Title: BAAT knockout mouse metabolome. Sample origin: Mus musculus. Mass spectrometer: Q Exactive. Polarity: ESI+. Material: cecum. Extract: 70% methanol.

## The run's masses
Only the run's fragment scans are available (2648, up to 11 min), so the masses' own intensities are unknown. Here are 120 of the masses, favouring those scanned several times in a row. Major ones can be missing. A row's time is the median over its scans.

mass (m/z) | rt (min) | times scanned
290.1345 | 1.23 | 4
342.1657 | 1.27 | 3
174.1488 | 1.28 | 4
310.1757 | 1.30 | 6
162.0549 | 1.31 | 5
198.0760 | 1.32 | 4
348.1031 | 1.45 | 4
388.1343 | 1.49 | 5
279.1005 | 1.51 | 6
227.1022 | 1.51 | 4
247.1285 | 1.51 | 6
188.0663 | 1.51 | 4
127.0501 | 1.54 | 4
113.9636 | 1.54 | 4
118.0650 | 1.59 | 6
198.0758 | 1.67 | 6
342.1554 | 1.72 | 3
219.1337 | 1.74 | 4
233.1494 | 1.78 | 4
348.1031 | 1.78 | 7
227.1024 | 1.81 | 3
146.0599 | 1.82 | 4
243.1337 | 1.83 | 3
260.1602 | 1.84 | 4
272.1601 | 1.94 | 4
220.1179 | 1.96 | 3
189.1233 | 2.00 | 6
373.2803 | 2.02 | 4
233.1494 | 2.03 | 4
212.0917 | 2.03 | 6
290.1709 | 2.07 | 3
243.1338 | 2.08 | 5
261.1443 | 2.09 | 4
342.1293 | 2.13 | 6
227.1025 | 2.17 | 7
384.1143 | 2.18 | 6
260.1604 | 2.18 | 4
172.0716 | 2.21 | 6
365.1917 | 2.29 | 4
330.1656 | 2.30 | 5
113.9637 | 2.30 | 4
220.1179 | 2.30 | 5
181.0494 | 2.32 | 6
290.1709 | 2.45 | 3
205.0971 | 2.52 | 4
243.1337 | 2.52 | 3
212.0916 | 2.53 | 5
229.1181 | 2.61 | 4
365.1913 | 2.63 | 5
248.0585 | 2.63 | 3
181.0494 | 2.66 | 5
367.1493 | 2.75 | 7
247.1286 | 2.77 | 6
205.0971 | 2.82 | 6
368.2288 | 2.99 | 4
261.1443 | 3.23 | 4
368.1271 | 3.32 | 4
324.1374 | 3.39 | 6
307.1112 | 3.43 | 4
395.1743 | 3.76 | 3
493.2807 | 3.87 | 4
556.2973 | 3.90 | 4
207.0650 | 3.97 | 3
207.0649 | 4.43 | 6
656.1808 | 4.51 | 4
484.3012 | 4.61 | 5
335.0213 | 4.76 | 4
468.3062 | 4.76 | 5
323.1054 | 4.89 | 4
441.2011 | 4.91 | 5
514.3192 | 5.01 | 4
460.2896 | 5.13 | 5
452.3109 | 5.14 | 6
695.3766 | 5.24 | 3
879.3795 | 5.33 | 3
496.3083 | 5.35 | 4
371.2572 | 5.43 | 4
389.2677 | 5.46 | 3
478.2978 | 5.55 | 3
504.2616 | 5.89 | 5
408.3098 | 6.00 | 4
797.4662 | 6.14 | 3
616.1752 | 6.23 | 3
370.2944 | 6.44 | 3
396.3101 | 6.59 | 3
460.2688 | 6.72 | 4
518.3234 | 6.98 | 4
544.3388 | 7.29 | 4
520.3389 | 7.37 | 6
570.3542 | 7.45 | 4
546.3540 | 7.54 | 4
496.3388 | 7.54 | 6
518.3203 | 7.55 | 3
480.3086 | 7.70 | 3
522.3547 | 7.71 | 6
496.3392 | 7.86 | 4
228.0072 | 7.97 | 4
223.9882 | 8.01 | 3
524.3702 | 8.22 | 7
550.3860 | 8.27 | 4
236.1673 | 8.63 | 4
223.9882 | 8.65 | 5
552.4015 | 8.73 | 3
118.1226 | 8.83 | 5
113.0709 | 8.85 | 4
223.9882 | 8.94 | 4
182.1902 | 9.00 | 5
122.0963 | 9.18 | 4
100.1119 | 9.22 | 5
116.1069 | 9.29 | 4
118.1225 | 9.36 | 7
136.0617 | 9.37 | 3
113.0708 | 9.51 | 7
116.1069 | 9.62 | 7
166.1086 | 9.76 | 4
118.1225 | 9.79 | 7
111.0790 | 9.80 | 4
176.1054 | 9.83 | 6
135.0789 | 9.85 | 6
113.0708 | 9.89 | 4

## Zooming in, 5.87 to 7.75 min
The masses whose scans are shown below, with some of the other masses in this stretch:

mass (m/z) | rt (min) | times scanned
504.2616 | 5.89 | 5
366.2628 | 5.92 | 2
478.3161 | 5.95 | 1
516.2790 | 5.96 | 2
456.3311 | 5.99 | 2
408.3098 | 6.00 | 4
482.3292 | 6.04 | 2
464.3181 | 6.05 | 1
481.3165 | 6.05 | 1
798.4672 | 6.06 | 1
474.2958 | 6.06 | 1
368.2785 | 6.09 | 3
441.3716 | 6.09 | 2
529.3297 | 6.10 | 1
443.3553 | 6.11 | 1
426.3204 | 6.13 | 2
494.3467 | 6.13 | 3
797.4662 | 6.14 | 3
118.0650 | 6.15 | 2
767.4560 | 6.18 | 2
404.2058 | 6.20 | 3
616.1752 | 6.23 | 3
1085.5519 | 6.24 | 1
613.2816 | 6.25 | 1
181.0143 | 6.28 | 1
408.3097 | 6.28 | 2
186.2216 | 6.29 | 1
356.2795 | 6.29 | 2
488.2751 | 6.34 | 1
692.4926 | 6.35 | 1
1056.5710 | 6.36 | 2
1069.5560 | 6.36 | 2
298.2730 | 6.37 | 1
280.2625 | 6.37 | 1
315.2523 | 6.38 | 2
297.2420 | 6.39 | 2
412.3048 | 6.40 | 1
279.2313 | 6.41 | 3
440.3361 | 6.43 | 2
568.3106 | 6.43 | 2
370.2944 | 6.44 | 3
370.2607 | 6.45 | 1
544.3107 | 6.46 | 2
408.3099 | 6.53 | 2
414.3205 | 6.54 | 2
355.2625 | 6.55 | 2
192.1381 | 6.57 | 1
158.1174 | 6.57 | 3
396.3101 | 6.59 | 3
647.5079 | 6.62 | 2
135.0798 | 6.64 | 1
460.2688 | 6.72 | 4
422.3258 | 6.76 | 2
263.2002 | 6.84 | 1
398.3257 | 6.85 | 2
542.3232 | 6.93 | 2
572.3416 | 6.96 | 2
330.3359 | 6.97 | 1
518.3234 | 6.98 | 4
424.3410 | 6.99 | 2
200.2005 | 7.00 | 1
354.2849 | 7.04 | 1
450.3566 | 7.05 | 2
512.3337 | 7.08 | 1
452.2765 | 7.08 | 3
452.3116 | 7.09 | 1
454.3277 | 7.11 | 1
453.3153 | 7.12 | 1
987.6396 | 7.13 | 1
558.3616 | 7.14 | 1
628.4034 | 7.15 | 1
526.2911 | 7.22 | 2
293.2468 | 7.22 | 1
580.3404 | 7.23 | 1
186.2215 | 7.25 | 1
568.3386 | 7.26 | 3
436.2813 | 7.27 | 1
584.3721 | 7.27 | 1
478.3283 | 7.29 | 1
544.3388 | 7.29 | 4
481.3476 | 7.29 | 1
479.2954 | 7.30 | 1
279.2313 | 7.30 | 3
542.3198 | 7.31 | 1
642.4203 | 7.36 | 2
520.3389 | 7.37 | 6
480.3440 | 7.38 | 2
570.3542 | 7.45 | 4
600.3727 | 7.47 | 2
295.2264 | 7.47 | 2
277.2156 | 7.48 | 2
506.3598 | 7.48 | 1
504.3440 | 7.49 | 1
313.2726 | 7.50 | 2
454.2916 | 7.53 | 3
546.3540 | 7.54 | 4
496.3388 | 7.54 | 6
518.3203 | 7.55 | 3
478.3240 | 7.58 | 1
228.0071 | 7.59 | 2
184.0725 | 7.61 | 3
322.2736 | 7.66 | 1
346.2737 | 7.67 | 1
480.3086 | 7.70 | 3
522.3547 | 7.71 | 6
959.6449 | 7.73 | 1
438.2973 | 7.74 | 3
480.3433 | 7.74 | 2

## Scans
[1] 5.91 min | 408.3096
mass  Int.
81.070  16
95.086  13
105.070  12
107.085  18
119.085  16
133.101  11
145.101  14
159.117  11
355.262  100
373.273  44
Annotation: The ion is C24H42NO4+. Class: Steroids and steroid derivatives.
Possible structures for C24H38O4 [M+NH4]+ (probability): Apocholic acid, CC(CCC(=O)O)C1CCC2=C3CCC4CC(O)CCC4(C)C3CC(O)C21C, p=0.37 | 7alpha-hydroxy-3-oxo-5beta-cholan-24-oate, CC(CCC(=O)O)C1CCC2C3C(O)CC4CC(=O)CCC4(C)C3CCC12C, p=0.07 | not listed, p=0.56
Assigned peaks: m/z 81.070 C6H9+ | m/z 95.086 C7H11+ | m/z 105.070 C8H9+ | m/z 107.085 C8H11+ | m/z 119.085 C9H11+ | m/z 133.101 C10H13+ | m/z 145.101 C11H13+ | m/z 159.117 C12H15+ | m/z 355.262 C24H35O2+ loss of 2 H2O + NH3 | m/z 373.273 C24H37O3+ loss of H2O + NH3

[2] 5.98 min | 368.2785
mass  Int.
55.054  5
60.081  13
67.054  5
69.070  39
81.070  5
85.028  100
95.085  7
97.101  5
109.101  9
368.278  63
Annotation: [M+H]+ of CAR 14:2, C21H37NO4 (rule-based lipid annotation). Double-bond position and branching are not determined.
Assigned peaks: m/z 55.054 C4H7+ | m/z 60.081 C3H10N+ | m/z 67.054 C5H7+ | m/z 69.070 C5H9+ | m/z 81.070 C6H9+ | m/z 85.028 C4H5O2+ | m/z 95.085 C7H11+ | m/z 97.101 C7H13+ | m/z 109.101 C8H13+ | m/z 368.278 C21H38NO4+ precursor

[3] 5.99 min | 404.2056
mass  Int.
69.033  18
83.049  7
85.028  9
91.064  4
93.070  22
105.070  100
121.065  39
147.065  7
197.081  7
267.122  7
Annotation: Ion C22H30NO6+, likely [M+NH4]+ of C22H26O6; structure open.
Possible structures for C22H26O6 [M+NH4]+ (probability): Cc1ccc(C2OC3COC(c4ccc(C)cc4)OC3C(C(O)CO)O2)cc1, p=0.47 | Cc1ccc(C2OCC(C(O)C(O)C3COC(c4ccc(C)cc4)O3)O2)cc1, p=0.09 | Cc1ccccc1C1OC2COC(c3ccccc3C)OC2C(C(O)CO)O1, p=0.04 | Cc1ccc(C2OCC(C3OC(c4ccc(C)cc4)OC3C(O)CO)O2)cc1, p=0.03 | not listed, p=0.37
Assigned peaks: m/z 69.033 C4H5O+ | m/z 83.049 C5H7O+ | m/z 85.028 C4H5O2+ | m/z 93.070 C7H9+ | m/z 105.070 C8H9+ | m/z 121.065 C8H9O+ | m/z 147.065 C6H11O4+ | m/z 197.081 C10H13O4+ | m/z 267.122 C14H19O5+ loss of C8H11NO

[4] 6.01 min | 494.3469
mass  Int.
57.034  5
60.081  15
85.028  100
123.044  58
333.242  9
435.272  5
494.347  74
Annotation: Lipid: CAR 21:4;O2 (C28H47NO6, [M+H]+).
Assigned peaks: m/z 57.034 C3H5O+ | m/z 60.081 C3H10N+ | m/z 85.028 C4H5O2+ | m/z 123.044 C7H7O2+ | m/z 333.242 C21H33O3+ loss of C7H15NO3 | m/z 435.272 C25H39O6+ loss of C3H9N | m/z 494.347 C28H48NO6+ precursor

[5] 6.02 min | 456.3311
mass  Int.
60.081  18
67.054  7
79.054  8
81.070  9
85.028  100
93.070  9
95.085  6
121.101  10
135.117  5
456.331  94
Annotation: [M+H]+ of CAR 18:2;O2, C25H45NO6 (rule-based lipid annotation).
Assigned peaks: m/z 60.081 C3H10N+ | m/z 67.054 C5H7+ | m/z 79.054 C6H7+ | m/z 81.070 C6H9+ | m/z 85.028 C4H5O2+ | m/z 93.070 C7H9+ | m/z 95.085 C7H11+ | m/z 121.101 C9H13+ | m/z 135.117 C10H15+ | m/z 456.331 C25H46NO6+ precursor

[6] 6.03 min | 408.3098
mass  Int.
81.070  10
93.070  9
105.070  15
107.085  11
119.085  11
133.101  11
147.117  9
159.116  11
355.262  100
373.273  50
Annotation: The ion is C24H42NO4+.
Possible structures for C24H38O4 [M+NH4]+ (probability): Apocholic acid, CC(CCC(=O)O)C1CCC2=C3CCC4CC(O)CCC4(C)C3CC(O)C21C, p=0.37 | 7alpha-hydroxy-3-oxo-5beta-cholan-24-oate, CC(CCC(=O)O)C1CCC2C3C(O)CC4CC(=O)CCC4(C)C3CCC12C, p=0.07 | not listed, p=0.56
Assigned peaks: m/z 81.070 C6H9+ | m/z 93.070 C7H9+ | m/z 105.070 C8H9+ | m/z 107.085 C8H11+ | m/z 119.085 C9H11+ | m/z 133.101 C10H13+ | m/z 147.117 C11H15+ | m/z 159.116 C12H15+ | m/z 355.262 C24H35O2+ loss of 2 H2O + NH3 | m/z 373.273 C24H37O3+ loss of H2O + NH3

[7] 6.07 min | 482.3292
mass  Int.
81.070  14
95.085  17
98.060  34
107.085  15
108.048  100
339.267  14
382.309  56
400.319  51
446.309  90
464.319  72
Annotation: Ion C27H48NO4S+, likely [M+H]+ of C27H47NO4S; structure open. Class: Steroids and steroid derivatives.
Possible structures for C27H47NO4S [M+H]+ (probability): CC(CCC(=O)NCCS(C)=O)C1CCC2C3C(O)CC4CC(O)CCC4(C)C3CCC12C, p=0.27 | CC(CCC(=O)NCCS(C)=O)C1CCC2C3CCC4CC(O)CCC4(C)C3CC(O)C12C, p=0.11 | CC(CCC(=O)NCCS(C)=O)C1CCC2C3CC(O)C4CC(O)CCC4(C)C3CCC12C (in silico), p=0.06 | not listed, p=0.56
Assigned peaks: m/z 81.070 C6H9+ | m/z 95.085 C7H11+ | m/z 98.060 C5H8NO+ | m/z 107.085 C8H11+ | m/z 108.048 C3H10NOS+ | m/z 339.267 C24H35O+ | m/z 382.309 C26H40NO+ | m/z 446.309 C27H44NO2S+ loss of 2 H2O | m/z 464.319 C27H46NO3S+ loss of H2O

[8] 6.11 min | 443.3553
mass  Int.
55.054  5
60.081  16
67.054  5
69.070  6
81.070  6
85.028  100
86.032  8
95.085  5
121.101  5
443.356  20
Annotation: Tentative composition C25H48NO5+. What was isolated is the M+1 isotope of that ion.

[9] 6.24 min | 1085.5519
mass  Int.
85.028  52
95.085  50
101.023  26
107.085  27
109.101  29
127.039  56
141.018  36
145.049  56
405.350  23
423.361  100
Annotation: Ion C54H85O22+, likely [M+H]+ of C54H84O22; structure open.
Possible structures for C54H84O22 [M+H]+ (probability): CC1=C(O)C(=O)CC(OC2CC(C)(C)CC3C4=CCC5C6(C)CCC(OC7OC(C(=O)O)C(O)C(O)C7OC7OC(CO)C(O)C(O)C7OC7OC(CO)C(O)C(O)C7O)C(C)(CO)C6CCC5(C)C4(C)CCC23C)O1, p=0.23 | CC1=C(O)C(=O)CC(OC23CCC(C)(C)CC2C2=CCC4C5(C)CCC(OC6OC(C(=O)O)C(O)C(O)C6OC6OC(CO)C(O)C(O)C6OC6OC(CO)C(O)C(O)C6O)C(C)(CO)C5CCC4(C)C2(C)CC3C)O1, p=0.03 | not listed, p=0.74
Assigned peaks: m/z 85.028 C4H5O2+ | m/z 95.085 C7H11+ | m/z 101.023 C4H5O3+ | m/z 107.085 C8H11+ | m/z 109.101 C8H13+ | m/z 127.039 C6H7O3+ | m/z 141.018 C6H5O4+ | m/z 145.049 C6H9O4+ | m/z 405.350 C30H45+ | m/z 423.361 C30H47O+

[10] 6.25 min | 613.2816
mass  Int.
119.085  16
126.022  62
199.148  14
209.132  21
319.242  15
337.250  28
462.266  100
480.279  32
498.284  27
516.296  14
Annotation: The ion is C26H49N2O10S2+.
Assigned peaks: m/z 119.085 C9H11+ | m/z 126.022 C2H8NO3S+ | m/z 199.148 C15H19+

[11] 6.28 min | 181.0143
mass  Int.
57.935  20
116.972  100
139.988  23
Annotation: Reads as inorganic or metal-containing ion.

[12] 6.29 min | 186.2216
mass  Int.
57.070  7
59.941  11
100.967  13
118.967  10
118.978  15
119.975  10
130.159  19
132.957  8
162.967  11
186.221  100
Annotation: The ion is C12H28N+.

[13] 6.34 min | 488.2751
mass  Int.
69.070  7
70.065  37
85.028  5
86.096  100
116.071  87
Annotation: Ion C26H38N3O6+, likely [M+H]+ of C26H37N3O6; structure open. Class: Carboxylic acids and derivatives.
Possible structures for C26H37N3O6 [M+H]+ (probability): CCC(C)C(NC(=O)C(=O)Cc1ccccc1)C(=O)NC(C(=O)N1CCCC1C(=O)O)C(C)CC (in silico), p=0.09 | CCC(C)C(NC(=O)C(CC(C)C)NC(=O)C(=O)Cc1ccccc1)C(=O)N1CCCC1C(=O)O (in silico), p=0.03 | not listed, p=0.88
Assigned peaks: m/z 69.070 C5H9+ | m/z 70.065 C4H8N+ | m/z 85.028 C4H5O2+ | m/z 86.096 C5H12N+ | m/z 116.071 C5H10NO2+

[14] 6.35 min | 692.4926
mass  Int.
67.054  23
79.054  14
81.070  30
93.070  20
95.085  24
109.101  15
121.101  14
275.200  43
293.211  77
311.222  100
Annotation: Tentative composition C36H70NO11+. The call may need more than this one scan.
Assigned peaks: m/z 67.054 C5H7+ | m/z 79.054 C6H7+ | m/z 81.070 C6H9+ | m/z 93.070 C7H9+ | m/z 95.085 C7H11+ | m/z 109.101 C8H13+ | m/z 121.101 C9H13+ | m/z 275.200 C18H27O2+ | m/z 293.211 C18H29O3+ | m/z 311.222 C18H31O4+

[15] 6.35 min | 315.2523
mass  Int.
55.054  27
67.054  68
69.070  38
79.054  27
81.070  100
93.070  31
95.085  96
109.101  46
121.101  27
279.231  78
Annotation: A weak lead: FA 18:1;O2, C18H34O4, [M+H]+.
Assigned peaks: m/z 55.054 C4H7+ | m/z 67.054 C5H7+ | m/z 69.070 C5H9+ | m/z 79.054 C6H7+ | m/z 81.070 C6H9+ | m/z 93.070 C7H9+ | m/z 95.085 C7H11+ | m/z 109.101 C8H13+ | m/z 121.101 C9H13+ | m/z 279.231 C18H31O2+ loss of 2 H2O

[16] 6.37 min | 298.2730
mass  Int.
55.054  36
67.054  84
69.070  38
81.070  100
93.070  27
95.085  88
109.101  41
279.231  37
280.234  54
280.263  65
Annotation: The ion is C18H36NO2+.
Assigned peaks: m/z 55.054 C4H7+ | m/z 67.054 C5H7+ | m/z 69.070 C5H9+ | m/z 81.070 C6H9+ | m/z 93.070 C7H9+ | m/z 95.085 C7H11+ | m/z 109.101 C8H13+ loss of C10H23NO2 | m/z 280.263 C18H34NO+ loss of H2O

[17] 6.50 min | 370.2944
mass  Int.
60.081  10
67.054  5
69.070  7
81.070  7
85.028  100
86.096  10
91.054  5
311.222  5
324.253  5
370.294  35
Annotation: Fragments are those of a acylcarnitine. Mass fits CAR 14:1, C21H39NO4, as [M+H]+. Double-bond position and branching are not determined.
Assigned peaks: m/z 60.081 C3H10N+ | m/z 67.054 C5H7+ | m/z 69.070 C5H9+ | m/z 81.070 C6H9+ | m/z 85.028 C4H5O2+ | m/z 86.096 C5H12N+ | m/z 91.054 C7H7+ | m/z 311.222 C18H31O4+ loss of C3H9N | m/z 324.253 C19H34NO3+ loss of C2H6O | m/z 370.294 C21H40NO4+ precursor

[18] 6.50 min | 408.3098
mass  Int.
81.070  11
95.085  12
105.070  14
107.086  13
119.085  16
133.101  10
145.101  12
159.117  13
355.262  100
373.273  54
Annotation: The ion is C24H42NO4+. Class: Steroids and steroid derivatives.
Assigned peaks: m/z 81.070 C6H9+ | m/z 95.085 C7H11+ | m/z 105.070 C8H9+ | m/z 107.086 C8H11+ | m/z 119.085 C9H11+ | m/z 133.101 C10H13+ | m/z 145.101 C11H13+ | m/z 159.117 C12H15+ | m/z 355.262 C24H35O2+ loss of 2 H2O + NH3 | m/z 373.273 C24H37O3+ loss of H2O + NH3

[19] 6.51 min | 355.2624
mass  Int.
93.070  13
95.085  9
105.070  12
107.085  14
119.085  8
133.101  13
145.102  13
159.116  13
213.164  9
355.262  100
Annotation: The ion is C24H35O2+.
Possible structures for C24H38O4 [M+H-2H2O]+ (probability): Apocholic acid, CC(CCC(=O)O)C1CCC2=C3CCC4CC(O)CCC4(C)C3CC(O)C21C, p=0.18 | 7alpha,12alpha-Dihydroxy-5beta-chol-3-en-24-oic Acid, CC(CCC(=O)O)C1CCC2C3C(O)CC4C=CCCC4(C)C3CC(O)C12C, p=0.06 | CC(CCC(=O)O)=C1CCC2C3C(O)CC4CC(O)CCC4(C)C3CCC12C, p=0.04 | not listed, p=0.72
Assigned peaks: m/z 93.070 C7H9+ | m/z 95.085 C7H11+ | m/z 105.070 C8H9+ | m/z 107.085 C8H11+ | m/z 119.085 C9H11+ | m/z 133.101 C10H13+ | m/z 145.102 C11H13+ | m/z 159.116 C12H15+ loss of C12H20O2 | m/z 213.164 C16H21+ loss of C8H14O2 | m/z 355.262 C24H35O2+ precursor

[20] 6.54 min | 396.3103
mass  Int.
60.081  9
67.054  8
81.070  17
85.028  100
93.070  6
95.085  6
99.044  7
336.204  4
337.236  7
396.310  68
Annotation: [M+H]+ of CAR 16:2, C23H41NO4 (rule-based lipid annotation).
Assigned peaks: m/z 60.081 C3H10N+ | m/z 67.054 C5H7+ | m/z 81.070 C6H9+ | m/z 85.028 C4H5O2+ | m/z 93.070 C7H9+ | m/z 95.085 C7H11+ | m/z 99.044 C5H7O2+ | m/z 337.236 C20H33O4+ loss of C3H9N | m/z 396.310 C23H42NO4+ precursor

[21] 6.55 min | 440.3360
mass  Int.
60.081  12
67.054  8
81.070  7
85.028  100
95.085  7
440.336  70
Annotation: Lipid: CAR 18:2;O (C25H45NO5, [M+H]+).
Assigned peaks: m/z 60.081 C3H10N+ | m/z 67.054 C5H7+ | m/z 81.070 C6H9+ | m/z 85.028 C4H5O2+ | m/z 95.085 C7H11+ | m/z 440.336 C25H46NO5+ precursor

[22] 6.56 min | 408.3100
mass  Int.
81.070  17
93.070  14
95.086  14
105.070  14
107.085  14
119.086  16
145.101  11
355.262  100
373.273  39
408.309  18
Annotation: The ion is C24H42NO4+. Class: Steroids and steroid derivatives.
Assigned peaks: m/z 81.070 C6H9+ | m/z 93.070 C7H9+ | m/z 95.086 C7H11+ | m/z 105.070 C8H9+ | m/z 107.085 C8H11+ | m/z 119.086 C9H11+ | m/z 145.101 C11H13+ | m/z 355.262 C24H35O2+ loss of 2 H2O + NH3 | m/z 373.273 C24H37O3+ loss of H2O + NH3 | m/z 408.309 C24H42NO4+ precursor

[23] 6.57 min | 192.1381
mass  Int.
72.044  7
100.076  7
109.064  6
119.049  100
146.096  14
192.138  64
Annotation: [M+H]+ of C12H17NO: DEET, CCN(CC)C(=O)c1cccc(C)c1. Class: Benzene and substituted derivatives.
Possible structures for C12H17NO [M+H]+ (probability): DEET, CCN(CC)C(=O)c1cccc(C)c1, p=0.93 | not listed, p=0.07
Assigned peaks: m/z 72.044 C3H6NO+ loss of C9H12 | m/z 100.076 C5H10NO+ loss of C7H8 | m/z 109.064 C7H9O+ loss of C5H9N | m/z 119.049 C8H7O+ loss of C4H11N | m/z 146.096 C10H12N+ loss of C2H6O | m/z 192.138 C12H18NO+ precursor

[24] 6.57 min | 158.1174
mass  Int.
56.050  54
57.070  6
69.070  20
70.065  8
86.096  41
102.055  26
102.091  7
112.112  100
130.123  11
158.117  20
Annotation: Ion C8H16NO2+, likely [M+H]+ of C8H15NO2; structure open.
Possible structures for C8H15NO2 [M+H]+ (probability): 2-(ethenylamino)-4-methylpentanoic acid, C=CNC(CC(C)C)C(=O)O, p=0.13 | 2-methyl-4-(2-methylpropyl)-1,3-oxazolidin-5-one, CC(C)CC1NC(C)OC1=O, p=0.04 | not listed, p=0.83
Assigned peaks: m/z 56.050 C3H6N+ loss of C5H10O2 | m/z 57.070 C4H9+ loss of C4H7NO2 | m/z 69.070 C5H9+ loss of C3H7NO2 | m/z 70.065 C4H8N+ loss of C4H8O2 | m/z 86.096 C5H12N+ loss of C3H4O2 | m/z 102.055 C4H8NO2+ loss of C4H8 | m/z 102.091 C5H12NO+ loss of C3H4O | m/z 112.112 C7H14N+ loss of CH2O2 | m/z 130.123 C7H16NO+ loss of CO | m/z 158.117 C8H16NO2+ precursor

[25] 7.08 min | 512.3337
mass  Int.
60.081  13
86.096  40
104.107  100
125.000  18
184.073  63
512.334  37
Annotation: A weak lead: LPC 16:0;O, C24H50NO8P, [M+H]+.
Assigned peaks: m/z 60.081 C3H10N+ | m/z 86.096 C5H12N+ | m/z 104.107 C5H14NO+ | m/z 125.000 C2H6O4P+ | m/z 184.073 C5H15NO4P+ | m/z 512.334 C24H51NO8P+ precursor

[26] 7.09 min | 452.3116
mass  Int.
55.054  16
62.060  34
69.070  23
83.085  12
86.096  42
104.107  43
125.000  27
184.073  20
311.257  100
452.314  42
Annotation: A weak lead: LPC O-14:1, C22H46NO6P, [M+H]+.
Assigned peaks: m/z 55.054 C4H7+ | m/z 62.060 C2H8NO+ | m/z 69.070 C5H9+ | m/z 83.085 C6H11+ | m/z 86.096 C5H12N+ | m/z 104.107 C5H14NO+ | m/z 125.000 C2H6O4P+ | m/z 184.073 C5H15NO4P+ | m/z 311.257 C19H35O3+ | m/z 452.314 C22H47NO6P+ precursor

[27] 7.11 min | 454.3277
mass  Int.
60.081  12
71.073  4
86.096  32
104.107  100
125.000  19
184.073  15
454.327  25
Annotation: Likely the lipid LPC O-14:0 (C22H48NO6P, [M+H]+).
Assigned peaks: m/z 60.081 C3H10N+ | m/z 86.096 C5H12N+ | m/z 104.107 C5H14NO+ | m/z 125.000 C2H6O4P+ | m/z 184.073 C5H15NO4P+ | m/z 454.327 C22H49NO6P+ precursor

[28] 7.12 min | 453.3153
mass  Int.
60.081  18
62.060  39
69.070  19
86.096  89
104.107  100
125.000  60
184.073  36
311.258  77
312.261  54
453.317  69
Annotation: A weak lead: LPC O-14:1, C22H46NO6P, [M+H]+. What was isolated is the M+1 isotope of that ion.

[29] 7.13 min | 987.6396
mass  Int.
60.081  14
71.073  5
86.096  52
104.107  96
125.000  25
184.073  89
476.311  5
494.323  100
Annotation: Tentative composition C48H97N2O14P2+. Class: Glycerophospholipids.
Assigned peaks: m/z 60.081 C3H10N+ | m/z 86.096 C5H12N+ | m/z 104.107 C5H14NO+ | m/z 125.000 C2H6O4P+ | m/z 184.073 C5H15NO4P+ | m/z 494.323 C24H49NO7P+

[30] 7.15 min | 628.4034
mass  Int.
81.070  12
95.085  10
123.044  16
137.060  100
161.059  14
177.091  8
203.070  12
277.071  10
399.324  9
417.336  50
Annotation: Tentative composition C33H58NO10+.
Assigned peaks: m/z 81.070 C6H9+ | m/z 95.085 C7H11+ | m/z 123.044 C7H7O2+ | m/z 137.060 C8H9O2+ | m/z 161.059 C10H9O2+ | m/z 177.091 C11H13O2+ | m/z 203.070 C12H11O3+ | m/z 277.071 C14H13O6+ | m/z 399.324 C27H43O2+ | m/z 417.336 C27H45O3+

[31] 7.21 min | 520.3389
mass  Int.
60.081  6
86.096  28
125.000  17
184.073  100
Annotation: Level 3: LPC 18:2 | C26H50NO7P | [M+H]+. Double-bond position and branching are not determined.
Assigned peaks: m/z 60.081 C3H10N+ | m/z 86.096 C5H12N+ | m/z 125.000 C2H6O4P+ | m/z 184.073 C5H15NO4P+

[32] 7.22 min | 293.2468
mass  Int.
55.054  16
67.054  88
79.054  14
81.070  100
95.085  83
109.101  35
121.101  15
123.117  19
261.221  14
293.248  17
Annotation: A weak lead: FA 18:3 methyl ester, C19H32O2, [M+H]+.
Assigned peaks: m/z 55.054 C4H7+ | m/z 67.054 C5H7+ | m/z 79.054 C6H7+ | m/z 81.070 C6H9+ | m/z 95.085 C7H11+ loss of C12H22O2 | m/z 109.101 C8H13+ loss of C11H20O2 | m/z 121.101 C9H13+ loss of C10H20O2 | m/z 123.117 C9H15+ loss of C10H18O2 | m/z 261.221 C18H29O+ loss of CH4O | m/z 293.248 C19H33O2+ precursor

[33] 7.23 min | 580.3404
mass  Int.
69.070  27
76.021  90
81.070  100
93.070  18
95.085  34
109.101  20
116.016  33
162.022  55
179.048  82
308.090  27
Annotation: Ion C30H50N3O6S+, likely [M+H]+ of C30H49N3O6S; structure open. Class: Carboxylic acids and derivatives.
Possible structures for C30H49N3O6S [M+H]+ (probability): CC(C)=CCCC(C)=CCCC(C)=CCCC(C)=CCSCC(NC(=O)CCC(N)C(=O)O)C(=O)NCC(=O)O, p=0.47 | CC(C)=CCCC(C)=CCCC(C)=CCCC(C)=CCNC(CCC(=O)NC(CS)C(=O)NCC(=O)O)C(=O)O, p=0.14 | not listed, p=0.39
Assigned peaks: m/z 69.070 C5H9+ | m/z 76.021 C2H6NS+ | m/z 81.070 C6H9+ | m/z 93.070 C7H9+ | m/z 95.085 C7H11+ | m/z 109.101 C8H13+ | m/z 116.016 C4H6NOS+ | m/z 162.022 C5H8NO3S+

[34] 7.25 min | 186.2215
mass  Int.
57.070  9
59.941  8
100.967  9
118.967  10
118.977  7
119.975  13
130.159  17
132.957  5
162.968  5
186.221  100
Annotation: The ion is C12H28N+.

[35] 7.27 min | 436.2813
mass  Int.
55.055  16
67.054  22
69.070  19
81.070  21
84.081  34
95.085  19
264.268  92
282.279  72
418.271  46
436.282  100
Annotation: Likely the lipid LPE O-16:2 (C21H42NO6P, [M+H]+).
Assigned peaks: m/z 55.055 C4H7+ | m/z 67.054 C5H7+ | m/z 69.070 C5H9+ | m/z 81.070 C6H9+ | m/z 84.081 C5H10N+ | m/z 95.085 C7H11+ | m/z 264.268 C18H34N+ loss of C3H9O6P | m/z 282.279 C18H36NO+ loss of C3H7O5P | m/z 418.271 C21H41NO5P+ loss of H2O | m/z 436.282 C21H43NO6P+ precursor

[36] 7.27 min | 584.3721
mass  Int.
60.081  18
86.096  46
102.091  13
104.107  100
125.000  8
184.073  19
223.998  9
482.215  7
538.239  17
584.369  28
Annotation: Tentative composition C31H55NO7P+. Class: Glycerophospholipids.
Assigned peaks: m/z 60.081 C3H10N+ | m/z 86.096 C5H12N+ | m/z 102.091 C5H12NO+ | m/z 104.107 C5H14NO+ | m/z 125.000 C2H6O4P+ | m/z 184.073 C5H15NO4P+ | m/z 584.369 C31H55NO7P+ precursor

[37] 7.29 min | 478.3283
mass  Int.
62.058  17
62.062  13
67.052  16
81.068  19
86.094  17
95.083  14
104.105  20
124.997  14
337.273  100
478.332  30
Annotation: The ion is C24H49NO6P+. A better scan would help confirm this.

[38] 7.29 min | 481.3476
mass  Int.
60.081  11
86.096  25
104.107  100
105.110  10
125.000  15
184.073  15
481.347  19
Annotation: The ion is C24H51NO6P+. Class: Glycerophospholipids. What was isolated is the M+1 isotope of that ion.

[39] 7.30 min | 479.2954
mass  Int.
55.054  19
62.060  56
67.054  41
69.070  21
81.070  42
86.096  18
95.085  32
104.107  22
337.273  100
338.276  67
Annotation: The ion is C23H45NO7P+. Class: Glycerophospholipids. What was isolated is the M+1 isotope of that ion.

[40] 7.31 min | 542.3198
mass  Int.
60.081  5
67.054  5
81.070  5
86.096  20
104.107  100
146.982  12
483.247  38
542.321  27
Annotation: Elutes with scan 31, and together they fit one molecule, C26H50NO7P, as [M+H]+ there and [M+Na]+ here. The ion is then C26H50NNaO7P+.
Assigned peaks: m/z 60.081 C3H10N+ | m/z 67.054 C5H7+ | m/z 81.070 C6H9+ | m/z 86.096 C5H12N+ | m/z 104.107 C5H14NO+ | m/z 146.982 C2H5NaO4P+ | m/z 483.247 C23H41NaO7P+ loss of C3H9N | m/z 542.321 C26H50NNaO7P+ precursor

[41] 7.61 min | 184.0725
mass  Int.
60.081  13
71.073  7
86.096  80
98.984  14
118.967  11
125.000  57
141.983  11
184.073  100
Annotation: The ion is C5H15NO4P+. May be an in-source fragment.
Assigned peaks: m/z 60.081 C3H10N+ loss of C2H5O4P | m/z 86.096 C5H12N+ loss of H3PO4 | m/z 98.984 H4O4P+ loss of C5H11N | m/z 125.000 C2H6O4P+ loss of C3H9N | m/z 184.073 C5H15NO4P+ precursor

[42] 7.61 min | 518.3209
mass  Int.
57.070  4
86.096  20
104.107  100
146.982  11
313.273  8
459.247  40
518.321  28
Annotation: [M+Na]+ of LPC 16:0, C24H50NO7P; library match, given at the level the spectrum supports. Branching and the place of the chain on the backbone are not determined. Belongs to lysophosphatidylcholine.
Assigned peaks: m/z 57.070 C4H9+ | m/z 86.096 C5H12N+ | m/z 104.107 C5H14NO+ | m/z 146.982 C2H5NaO4P+ | m/z 313.273 C19H37O3+ | m/z 459.247 C21H41NaO7P+ loss of C3H9N | m/z 518.321 C24H50NNaO7P+ precursor

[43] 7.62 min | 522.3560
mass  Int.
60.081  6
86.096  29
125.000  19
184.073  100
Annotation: lysophosphatidylcholine; LPC 18:1; C26H52NO7P; [M+H]+. Double-bond position and branching are not determined.
Assigned peaks: m/z 60.081 C3H10N+ | m/z 86.096 C5H12N+ | m/z 125.000 C2H6O4P+ | m/z 184.073 C5H15NO4P+

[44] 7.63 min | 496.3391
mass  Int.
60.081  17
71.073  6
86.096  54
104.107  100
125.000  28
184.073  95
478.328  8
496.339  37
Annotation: Appears at about the same time as scan 42, and together they fit one molecule, C24H50NO7P, as [M+Na]+ there and [M+H]+ here. Fragments are those of a lysophosphatidylcholine. Mass fits LPC 16:0, C24H50NO7P, as [M+H]+.
Assigned peaks: m/z 60.081 C3H10N+ | m/z 86.096 C5H12N+ | m/z 104.107 C5H14NO+ | m/z 125.000 C2H6O4P+ | m/z 184.073 C5H15NO4P+ | m/z 478.328 C24H49NO6P+ loss of H2O | m/z 496.339 C24H51NO7P+ precursor

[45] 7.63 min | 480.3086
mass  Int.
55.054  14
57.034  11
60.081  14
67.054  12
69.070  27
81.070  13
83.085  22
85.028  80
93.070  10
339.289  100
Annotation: lysophosphatidylethanolamine; LPE 18:1; C23H46NO7P; [M+H]+.
Assigned peaks: m/z 55.054 C4H7+ | m/z 57.034 C3H5O+ | m/z 67.054 C5H7+ | m/z 69.070 C5H9+ | m/z 81.070 C6H9+ | m/z 83.085 C6H11+ | m/z 85.028 C4H5O2+ | m/z 93.070 C7H9+ | m/z 339.289 C21H39O3+ loss of C2H8NO4P

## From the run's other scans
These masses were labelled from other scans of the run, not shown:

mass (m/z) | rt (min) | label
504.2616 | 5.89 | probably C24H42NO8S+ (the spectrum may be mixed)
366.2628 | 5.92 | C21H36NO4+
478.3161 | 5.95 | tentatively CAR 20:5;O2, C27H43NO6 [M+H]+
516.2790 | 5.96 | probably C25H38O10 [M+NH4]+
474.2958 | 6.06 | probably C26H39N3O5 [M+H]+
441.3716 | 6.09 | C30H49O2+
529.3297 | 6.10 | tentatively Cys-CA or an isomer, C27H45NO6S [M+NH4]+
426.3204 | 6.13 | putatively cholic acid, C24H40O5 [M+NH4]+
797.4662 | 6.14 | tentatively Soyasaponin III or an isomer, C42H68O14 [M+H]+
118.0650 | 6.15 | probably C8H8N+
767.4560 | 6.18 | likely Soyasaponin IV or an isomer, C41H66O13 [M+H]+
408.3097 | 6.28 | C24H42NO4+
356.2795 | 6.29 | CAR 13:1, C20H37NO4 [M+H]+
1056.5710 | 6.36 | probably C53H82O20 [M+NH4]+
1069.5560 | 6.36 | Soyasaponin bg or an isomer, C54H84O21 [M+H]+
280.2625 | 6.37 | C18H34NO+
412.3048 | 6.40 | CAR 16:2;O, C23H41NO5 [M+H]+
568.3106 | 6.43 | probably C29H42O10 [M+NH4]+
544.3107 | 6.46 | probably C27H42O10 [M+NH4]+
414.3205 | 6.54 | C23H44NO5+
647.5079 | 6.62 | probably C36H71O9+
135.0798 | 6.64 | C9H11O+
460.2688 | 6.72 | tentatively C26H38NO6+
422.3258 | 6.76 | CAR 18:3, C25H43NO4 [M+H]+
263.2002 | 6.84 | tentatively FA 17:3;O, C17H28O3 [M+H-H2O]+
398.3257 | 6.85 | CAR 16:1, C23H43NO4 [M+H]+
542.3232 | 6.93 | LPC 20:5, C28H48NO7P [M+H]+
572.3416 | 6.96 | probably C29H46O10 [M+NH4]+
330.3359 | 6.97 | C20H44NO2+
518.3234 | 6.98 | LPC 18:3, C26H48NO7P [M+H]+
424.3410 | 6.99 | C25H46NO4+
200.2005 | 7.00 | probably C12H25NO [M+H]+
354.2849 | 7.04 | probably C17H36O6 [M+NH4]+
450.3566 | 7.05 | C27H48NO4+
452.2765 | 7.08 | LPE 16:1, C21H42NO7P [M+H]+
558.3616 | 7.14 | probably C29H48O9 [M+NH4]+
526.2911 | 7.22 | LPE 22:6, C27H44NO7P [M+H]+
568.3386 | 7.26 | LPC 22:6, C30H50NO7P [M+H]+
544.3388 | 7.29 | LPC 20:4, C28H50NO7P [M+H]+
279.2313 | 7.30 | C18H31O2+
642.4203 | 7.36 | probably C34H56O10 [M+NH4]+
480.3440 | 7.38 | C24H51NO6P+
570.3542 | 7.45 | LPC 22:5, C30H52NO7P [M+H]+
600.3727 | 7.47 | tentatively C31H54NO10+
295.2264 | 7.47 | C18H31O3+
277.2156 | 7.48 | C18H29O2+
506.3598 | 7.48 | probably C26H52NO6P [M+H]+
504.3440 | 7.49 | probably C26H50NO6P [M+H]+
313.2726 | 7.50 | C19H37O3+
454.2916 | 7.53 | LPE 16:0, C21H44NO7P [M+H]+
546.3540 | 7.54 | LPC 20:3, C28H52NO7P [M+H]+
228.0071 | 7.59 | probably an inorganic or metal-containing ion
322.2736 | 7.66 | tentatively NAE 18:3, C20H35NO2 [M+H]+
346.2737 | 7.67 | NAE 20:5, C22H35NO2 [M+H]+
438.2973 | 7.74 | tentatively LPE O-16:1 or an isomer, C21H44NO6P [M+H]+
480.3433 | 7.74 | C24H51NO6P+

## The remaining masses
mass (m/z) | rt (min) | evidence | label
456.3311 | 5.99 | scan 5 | CAR 18:2;O2, C25H45NO6 [M+H]+
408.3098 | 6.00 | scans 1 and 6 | C24H42NO4+
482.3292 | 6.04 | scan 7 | probably C27H47NO4S [M+H]+
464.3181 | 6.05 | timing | probably [M+H-H2O]+ of the molecule that gives 482.3292 (C27H47NO4S)
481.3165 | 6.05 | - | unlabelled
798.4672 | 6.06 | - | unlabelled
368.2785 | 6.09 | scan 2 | CAR 14:2, C21H37NO4 [M+H]+
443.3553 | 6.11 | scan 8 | perhaps an isotope peak of C25H48NO5+
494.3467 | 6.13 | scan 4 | CAR 21:4;O2, C28H47NO6 [M+H]+
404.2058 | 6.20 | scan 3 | probably C22H26O6 [M+NH4]+
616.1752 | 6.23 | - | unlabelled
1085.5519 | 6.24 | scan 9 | probably C54H84O22 [M+H]+
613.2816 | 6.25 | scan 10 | C26H49N2O10S2+
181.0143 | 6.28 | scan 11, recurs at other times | probably an inorganic or metal-containing ion (perhaps background, or a peak's tail)
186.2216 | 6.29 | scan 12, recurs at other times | probably C12H28N+ (perhaps background, or a peak's tail)
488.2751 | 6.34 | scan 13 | probably C26H37N3O6 [M+H]+
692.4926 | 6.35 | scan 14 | tentatively C36H70NO11+
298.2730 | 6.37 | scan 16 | C18H36NO2+
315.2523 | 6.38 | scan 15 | tentatively FA 18:1;O2, C18H34O4 [M+H]+
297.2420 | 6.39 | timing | probably [M+H-H2O]+ of the molecule that gives 315.2523 (tentatively FA 18:1;O2)
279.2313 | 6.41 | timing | probably [M+H-2H2O]+ of the molecule that gives 315.2523 (tentatively FA 18:1;O2)
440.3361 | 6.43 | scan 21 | CAR 18:2;O, C25H45NO5 [M+H]+
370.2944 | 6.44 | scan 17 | CAR 14:1, C21H39NO4 [M+H]+
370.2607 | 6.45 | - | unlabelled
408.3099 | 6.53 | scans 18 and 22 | C24H42NO4+
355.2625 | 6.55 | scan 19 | C24H35O2+
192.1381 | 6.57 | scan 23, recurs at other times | DEET, C12H17NO [M+H]+ (perhaps background, or a peak's tail)
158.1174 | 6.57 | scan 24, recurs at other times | probably C8H15NO2 [M+H]+ (perhaps background, or a peak's tail)
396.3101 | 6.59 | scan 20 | CAR 16:2, C23H41NO4 [M+H]+
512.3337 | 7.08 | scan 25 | tentatively LPC 16:0;O, C24H50NO8P [M+H]+
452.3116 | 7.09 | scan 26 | tentatively LPC O-14:1, C22H46NO6P [M+H]+
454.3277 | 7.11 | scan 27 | likely LPC O-14:0, C22H48NO6P [M+H]+
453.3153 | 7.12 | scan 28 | perhaps an isotope peak of C22H47NO6P+
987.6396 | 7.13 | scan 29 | tentatively C48H97N2O14P2+
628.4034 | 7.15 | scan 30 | tentatively C33H58NO10+
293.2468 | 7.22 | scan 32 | tentatively FA 18:3 methyl ester, C19H32O2 [M+H]+
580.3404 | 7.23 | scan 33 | probably C30H49N3O6S [M+H]+
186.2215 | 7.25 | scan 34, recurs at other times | probably C12H28N+ (perhaps background, or a peak's tail)
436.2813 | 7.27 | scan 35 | likely LPE O-16:2, C21H42NO6P [M+H]+
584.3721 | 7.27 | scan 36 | tentatively C31H55NO7P+
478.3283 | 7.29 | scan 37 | probably C24H49NO6P+
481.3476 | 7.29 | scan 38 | perhaps an isotope peak of C24H51NO6P+
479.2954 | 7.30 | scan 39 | perhaps an isotope peak of C23H45NO7P+
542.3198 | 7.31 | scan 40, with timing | probably [M+Na]+ of the molecule that gives 520.3389 (LPC 18:2)
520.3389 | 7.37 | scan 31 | LPC 18:2, C26H50NO7P [M+H]+
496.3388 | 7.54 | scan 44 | LPC 16:0, C24H50NO7P [M+H]+
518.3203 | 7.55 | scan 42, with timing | probably [M+Na]+ of the molecule that gives 496.3388 (LPC 16:0)
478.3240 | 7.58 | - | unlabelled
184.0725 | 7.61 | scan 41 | C5H15NO4P+
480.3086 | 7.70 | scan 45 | LPE 18:1, C23H46NO7P [M+H]+
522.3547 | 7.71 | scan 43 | LPC 18:1, C26H52NO7P [M+H]+
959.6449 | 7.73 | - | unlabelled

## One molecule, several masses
- At 6.04 min, 2 masses probably come from one molecule, C27H47NO4S: 482.3292 [M+H]+ and 464.3181 [M+H-H2O]+.
- At 6.38 min, 3 masses probably come from one molecule, tentatively FA 18:1;O2 (C18H34O4): 315.2523 [M+H]+, 297.2420 [M+H-H2O]+ and 279.2313 [M+H-2H2O]+.
- At 7.37 min, 2 masses probably come from one molecule, LPC 18:2 (C26H50NO7P): 520.3389 [M+H]+ and 542.3198 [M+Na]+.
- At 7.54 min, 2 masses probably come from one molecule, LPC 16:0 (C24H50NO7P): 496.3388 [M+H]+ and 518.3203 [M+Na]+.